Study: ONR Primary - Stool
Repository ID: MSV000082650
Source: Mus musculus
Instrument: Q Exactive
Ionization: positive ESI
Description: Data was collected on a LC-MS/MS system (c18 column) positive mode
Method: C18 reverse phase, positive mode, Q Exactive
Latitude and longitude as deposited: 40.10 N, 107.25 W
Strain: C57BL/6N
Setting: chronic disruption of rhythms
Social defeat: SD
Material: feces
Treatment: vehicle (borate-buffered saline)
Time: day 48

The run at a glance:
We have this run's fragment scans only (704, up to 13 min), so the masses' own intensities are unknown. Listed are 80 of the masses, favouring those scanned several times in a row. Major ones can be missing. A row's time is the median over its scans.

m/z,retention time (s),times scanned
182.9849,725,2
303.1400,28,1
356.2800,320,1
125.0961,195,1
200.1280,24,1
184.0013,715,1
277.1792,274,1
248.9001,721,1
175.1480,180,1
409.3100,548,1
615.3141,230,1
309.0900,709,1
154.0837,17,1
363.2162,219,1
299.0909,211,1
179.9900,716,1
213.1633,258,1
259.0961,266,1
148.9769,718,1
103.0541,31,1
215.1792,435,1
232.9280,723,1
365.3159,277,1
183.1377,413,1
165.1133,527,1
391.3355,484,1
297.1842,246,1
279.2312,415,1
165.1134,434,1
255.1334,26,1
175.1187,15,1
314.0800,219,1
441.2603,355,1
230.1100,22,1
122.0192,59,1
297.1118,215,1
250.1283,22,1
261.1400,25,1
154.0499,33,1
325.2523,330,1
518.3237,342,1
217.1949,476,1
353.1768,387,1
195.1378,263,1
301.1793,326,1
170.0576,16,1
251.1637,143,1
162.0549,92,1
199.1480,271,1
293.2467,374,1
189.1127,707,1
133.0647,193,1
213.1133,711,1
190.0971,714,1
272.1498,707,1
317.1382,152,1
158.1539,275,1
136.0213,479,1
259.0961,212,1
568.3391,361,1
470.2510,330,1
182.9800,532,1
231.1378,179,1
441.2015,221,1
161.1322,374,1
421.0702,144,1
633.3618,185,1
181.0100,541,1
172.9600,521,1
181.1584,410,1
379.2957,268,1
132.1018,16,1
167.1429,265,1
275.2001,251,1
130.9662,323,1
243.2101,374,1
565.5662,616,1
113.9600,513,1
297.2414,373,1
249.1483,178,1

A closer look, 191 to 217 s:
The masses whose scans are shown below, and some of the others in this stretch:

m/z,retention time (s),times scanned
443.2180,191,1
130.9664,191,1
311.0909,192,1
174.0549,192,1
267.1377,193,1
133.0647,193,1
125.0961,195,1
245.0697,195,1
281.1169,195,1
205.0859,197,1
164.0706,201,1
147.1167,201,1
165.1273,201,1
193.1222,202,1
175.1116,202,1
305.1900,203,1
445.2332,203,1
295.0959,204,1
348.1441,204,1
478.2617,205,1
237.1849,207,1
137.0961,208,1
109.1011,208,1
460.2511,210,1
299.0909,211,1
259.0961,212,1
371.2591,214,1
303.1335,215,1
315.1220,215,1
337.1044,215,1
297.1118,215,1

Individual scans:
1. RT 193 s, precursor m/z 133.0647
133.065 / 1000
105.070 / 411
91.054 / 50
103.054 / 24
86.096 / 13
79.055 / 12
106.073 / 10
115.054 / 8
Ion formula C9H9O+; adduct and structure open. (p = 1.00).
Peak assignments:
91.054: C7H7+ loss of C2H2O
103.054: C8H7+ loss of CH2O
105.070: C8H9+ loss of CO
133.065: C9H9O+ precursor

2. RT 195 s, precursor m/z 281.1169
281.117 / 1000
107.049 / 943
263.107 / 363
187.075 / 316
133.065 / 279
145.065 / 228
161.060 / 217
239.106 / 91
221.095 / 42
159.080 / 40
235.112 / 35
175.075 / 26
Ion formula C18H17O3+; adduct and structure open. (p = 1.00).
Peak assignments:
107.049: C7H7O+
133.065: C9H9O+
145.065: C10H9O+
159.080: C11H11O+
161.060: C10H9O2+
187.075: C12H11O2+ loss of C6H6O
239.106: C16H15O2+ loss of C2H2O
263.107: C18H15O2+ loss of H2O
281.117: C18H17O3+ precursor

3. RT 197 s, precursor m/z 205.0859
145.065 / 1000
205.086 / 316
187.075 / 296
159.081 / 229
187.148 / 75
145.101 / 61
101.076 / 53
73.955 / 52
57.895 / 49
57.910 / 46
Ion formula C12H13O3+; adduct and structure open. (p = 1.00).
Peak assignments:
145.065: C10H9O+ loss of C2H4O2
159.081: C11H11O+ loss of CH2O2
187.075: C12H11O2+ loss of H2O
205.086: C12H13O3+ precursor

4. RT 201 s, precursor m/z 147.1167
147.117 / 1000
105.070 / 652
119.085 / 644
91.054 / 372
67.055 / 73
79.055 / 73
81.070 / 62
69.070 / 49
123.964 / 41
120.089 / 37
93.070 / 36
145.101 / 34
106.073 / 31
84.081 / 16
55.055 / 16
Ion formula C11H15+; adduct and structure open. (p = 1.00).
Peak assignments:
67.055: C5H7+ loss of C6H8
69.070: C5H9+ loss of C6H6
79.055: C6H7+ loss of C5H8
81.070: C6H9+ loss of C5H6
91.054: C7H7+ loss of C4H8
93.070: C7H9+ loss of C4H6
105.070: C8H9+ loss of C3H6
119.085: C9H11+ loss of C2H4
147.117: C11H15+ precursor

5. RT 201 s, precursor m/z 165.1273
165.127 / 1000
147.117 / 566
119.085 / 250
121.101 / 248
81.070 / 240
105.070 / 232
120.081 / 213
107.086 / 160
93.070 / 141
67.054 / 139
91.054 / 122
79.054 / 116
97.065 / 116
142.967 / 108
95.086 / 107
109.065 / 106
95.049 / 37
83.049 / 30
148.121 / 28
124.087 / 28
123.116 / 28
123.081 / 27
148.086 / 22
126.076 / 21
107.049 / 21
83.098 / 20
The ion is best explained as C11H17O+.
Peak assignments:
67.054: C5H7+ loss of C6H10O
79.054: C6H7+ loss of C5H10O
81.070: C6H9+ loss of C5H8O
83.049: C5H7O+ loss of C6H10
91.054: C7H7+ loss of C4H10O
93.070: C7H9+ loss of C4H8O
95.049: C6H7O+ loss of C5H10
95.086: C7H11+ loss of C4H6O
97.065: C6H9O+ loss of C5H8
105.070: C8H9+ loss of C3H8O
107.086: C8H11+ loss of C3H6O
109.065: C7H9O+ loss of C4H8
119.085: C9H11+ loss of C2H6O
121.101: C9H13+ loss of C2H4O
123.081: C8H11O+ loss of C3H6
123.116: C9H15+ loss of C2H2O
147.117: C11H15+ loss of H2O
165.127: C11H17O+ precursor

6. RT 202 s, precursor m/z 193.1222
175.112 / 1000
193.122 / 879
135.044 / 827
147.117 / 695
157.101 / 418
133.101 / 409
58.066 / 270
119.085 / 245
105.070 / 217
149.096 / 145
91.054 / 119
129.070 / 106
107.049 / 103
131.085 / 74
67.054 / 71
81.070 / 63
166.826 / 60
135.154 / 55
Ion formula C12H17O2+; adduct and structure open. (p = 1.00).
Peak assignments:
67.054: C5H7+
81.070: C6H9+
91.054: C7H7+
105.070: C8H9+ loss of C4H8O2
107.049: C7H7O+ loss of C5H10O
119.085: C9H11+ loss of C3H6O2
129.070: C10H9+
131.085: C10H11+ loss of C2H6O2
133.101: C10H13+ loss of C2H4O2
135.044: C8H7O2+ loss of C4H10
147.117: C11H15+ loss of CH2O2
149.096: C10H13O+ loss of C2H4O
157.101: C12H13+ loss of 2 H2O
175.112: C12H15O+ loss of H2O
193.122: C12H17O2+ precursor

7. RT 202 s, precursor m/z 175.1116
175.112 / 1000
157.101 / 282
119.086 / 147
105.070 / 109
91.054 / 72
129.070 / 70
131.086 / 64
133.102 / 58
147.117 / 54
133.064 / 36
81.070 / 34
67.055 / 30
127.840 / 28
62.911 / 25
Ion formula C12H15O+; adduct and structure open. (p = 1.00).
Peak assignments:
67.055: C5H7+
81.070: C6H9+ loss of C6H6O
91.054: C7H7+ loss of C5H8O
105.070: C8H9+ loss of C4H6O
119.086: C9H11+ loss of C3H4O
129.070: C10H9+ loss of C2H6O
131.086: C10H11+ loss of C2H4O
133.064: C9H9O+ loss of C3H6
133.102: C10H13+ loss of C2H2O
147.117: C11H15+ loss of CO
157.101: C12H13+ loss of H2O
175.112: C12H15O+ precursor

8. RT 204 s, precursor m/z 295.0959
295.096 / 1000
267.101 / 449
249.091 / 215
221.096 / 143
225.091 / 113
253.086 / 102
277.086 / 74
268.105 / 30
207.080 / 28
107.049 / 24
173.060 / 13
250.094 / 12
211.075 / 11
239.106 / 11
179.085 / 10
Ion formula C18H15O4+; adduct and structure open. (p = 1.00).
Peak assignments:
107.049: C7H7O+
207.080: C15H11O+ loss of C3H4O3
221.096: C16H13O+ loss of C2H2O3
225.091: C15H13O2+ loss of C3H2O2
249.091: C17H13O2+ loss of CH2O2
253.086: C16H13O3+ loss of C2H2O
267.101: C17H15O3+ loss of CO
277.086: C18H13O3+ loss of H2O
295.096: C18H15O4+ precursor

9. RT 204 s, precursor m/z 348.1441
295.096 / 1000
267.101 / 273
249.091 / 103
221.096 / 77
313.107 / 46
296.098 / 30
Ion formula C18H22NO6+; adduct and structure open. (p = 0.99).
Peak assignments:
221.096: C16H13O+
249.091: C17H13O2+
267.101: C17H15O3+
295.096: C18H15O4+ loss of 2 H2O + NH3
313.107: C18H17O5+ loss of H2O + NH3

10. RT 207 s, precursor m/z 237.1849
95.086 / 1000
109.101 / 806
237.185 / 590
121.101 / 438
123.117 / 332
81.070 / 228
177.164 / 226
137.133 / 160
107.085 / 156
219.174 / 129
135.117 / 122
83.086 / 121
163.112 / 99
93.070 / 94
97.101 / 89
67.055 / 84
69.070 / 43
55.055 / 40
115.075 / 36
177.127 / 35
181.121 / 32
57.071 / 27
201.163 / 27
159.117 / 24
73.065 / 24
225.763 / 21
Ion formula C15H25O2+; adduct and structure open. (p = 1.00).
Peak assignments:
67.055: C5H7+
69.070: C5H9+
81.070: C6H9+
83.086: C6H11+
93.070: C7H9+
95.086: C7H11+
97.101: C7H13+
107.085: C8H11+
109.101: C8H13+
121.101: C9H13+
123.117: C9H15+
135.117: C10H15+
137.133: C10H17+
163.112: C11H15O+ loss of C4H10O
177.164: C13H21+ loss of C2H4O2
219.174: C15H23O+ loss of H2O
237.185: C15H25O2+ precursor

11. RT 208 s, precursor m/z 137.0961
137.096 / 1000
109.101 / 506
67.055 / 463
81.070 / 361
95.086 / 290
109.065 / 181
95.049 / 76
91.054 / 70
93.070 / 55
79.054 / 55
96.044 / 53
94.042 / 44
Ion formula C9H13O+; adduct and structure open. (p = 1.00).
Peak assignments:
67.055: C5H7+ loss of C4H6O
79.054: C6H7+ loss of C3H6O
81.070: C6H9+ loss of C3H4O
91.054: C7H7+ loss of C2H6O
93.070: C7H9+ loss of C2H4O
95.049: C6H7O+ loss of C3H6
95.086: C7H11+ loss of C2H2O
109.065: C7H9O+ loss of C2H4
109.101: C8H13+ loss of CO
137.096: C9H13O+ precursor

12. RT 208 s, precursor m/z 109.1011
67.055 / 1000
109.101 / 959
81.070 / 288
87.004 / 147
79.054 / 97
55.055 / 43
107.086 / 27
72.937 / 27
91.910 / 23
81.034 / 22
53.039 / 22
Ion formula C8H13+; adduct and structure open. (p = 1.00).
Peak assignments:
55.055: C4H7+ loss of C4H6
67.055: C5H7+ loss of C3H6
79.054: C6H7+ loss of C2H6
81.070: C6H9+ loss of C2H4
109.101: C8H13+ precursor

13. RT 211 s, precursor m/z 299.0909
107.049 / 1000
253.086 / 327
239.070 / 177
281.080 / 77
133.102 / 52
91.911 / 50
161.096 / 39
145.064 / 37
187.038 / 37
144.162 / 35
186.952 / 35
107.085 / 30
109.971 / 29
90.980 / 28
Ion formula C17H15O5+; adduct and structure open. (p = 1.00).
Peak assignments:
107.049: C7H7O+
239.070: C15H11O3+ loss of C2H4O2
253.086: C16H13O3+ loss of CH2O2
281.080: C17H13O4+ loss of H2O

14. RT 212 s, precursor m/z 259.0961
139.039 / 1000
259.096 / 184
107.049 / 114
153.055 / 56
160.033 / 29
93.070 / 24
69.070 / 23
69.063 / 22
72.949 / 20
Ion formula C15H15O4+; adduct and structure open. (p = 1.00).
Peak assignments:
107.049: C7H7O+
139.039: C7H7O3+
153.055: C8H9O3+
259.096: C15H15O4+ precursor

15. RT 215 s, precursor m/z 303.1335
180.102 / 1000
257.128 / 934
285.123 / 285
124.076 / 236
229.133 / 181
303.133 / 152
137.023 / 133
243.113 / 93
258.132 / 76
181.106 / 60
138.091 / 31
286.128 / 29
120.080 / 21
Likely formula C16H18N2O4 ([M+H]+, ion C16H19N2O4+). (p = 0.93).
Ranked candidates for C16H18N2O4 [M+H]+:
C=CC1=C(C)C(=CC2=C(C)C(CCC(=O)O)C(=O)N2)NC1=O: 17%
none of these: 83%
Peak assignments:
124.076: C7H10NO+
137.023: C7H5O3+
180.102: C10H14NO2+
229.133: C14H17N2O+ loss of C2H2O3
243.113: C14H15N2O2+ loss of C2H4O2
257.128: C15H17N2O2+ loss of CH2O2
285.123: C16H17N2O3+ loss of H2O
303.133: C16H19N2O4+ precursor

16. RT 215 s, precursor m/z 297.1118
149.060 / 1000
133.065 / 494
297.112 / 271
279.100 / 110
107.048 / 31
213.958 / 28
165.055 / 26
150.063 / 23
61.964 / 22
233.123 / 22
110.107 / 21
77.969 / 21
Ion formula C18H17O4+; adduct and structure open. (p = 1.00).
Peak assignments:
133.065: C9H9O+
149.060: C9H9O2+
279.100: C18H15O3+ loss of H2O
297.112: C18H17O4+ precursor

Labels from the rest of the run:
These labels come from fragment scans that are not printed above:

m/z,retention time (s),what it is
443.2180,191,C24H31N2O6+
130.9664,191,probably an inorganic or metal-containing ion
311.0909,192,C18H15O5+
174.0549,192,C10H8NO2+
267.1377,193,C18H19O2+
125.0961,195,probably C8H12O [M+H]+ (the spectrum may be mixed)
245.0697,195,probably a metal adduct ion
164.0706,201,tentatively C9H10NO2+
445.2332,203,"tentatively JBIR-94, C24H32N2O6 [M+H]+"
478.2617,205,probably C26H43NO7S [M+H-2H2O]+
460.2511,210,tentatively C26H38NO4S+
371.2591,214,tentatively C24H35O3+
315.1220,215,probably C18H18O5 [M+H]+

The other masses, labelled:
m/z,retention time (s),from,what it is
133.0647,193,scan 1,C9H9O+
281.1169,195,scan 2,C18H17O3+
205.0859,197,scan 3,C12H13O3+
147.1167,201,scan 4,C11H15+
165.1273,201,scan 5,C11H17O+
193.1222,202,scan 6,C12H17O2+
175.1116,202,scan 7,C12H15O+
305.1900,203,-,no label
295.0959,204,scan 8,C18H15O4+
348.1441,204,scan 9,C18H22NO6+
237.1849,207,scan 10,C15H25O2+
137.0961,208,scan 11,C9H13O+
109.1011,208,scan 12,C8H13+
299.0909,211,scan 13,C17H15O5+
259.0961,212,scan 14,C15H15O4+
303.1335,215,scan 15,probably C16H18N2O4 [M+H]+
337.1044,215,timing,probably [M+Na]+ of the molecule that gives 315.1220 (C18H18O5)
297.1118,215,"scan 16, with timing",probably [M+H-H2O]+ of the molecule that gives 315.1220 (C18H18O5)

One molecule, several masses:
- At 215 s, 3 masses probably come from one molecule, C18H18O5: 315.1220 [M+H]+, 337.1044 [M+Na]+ and 297.1118 [M+H-H2O]+.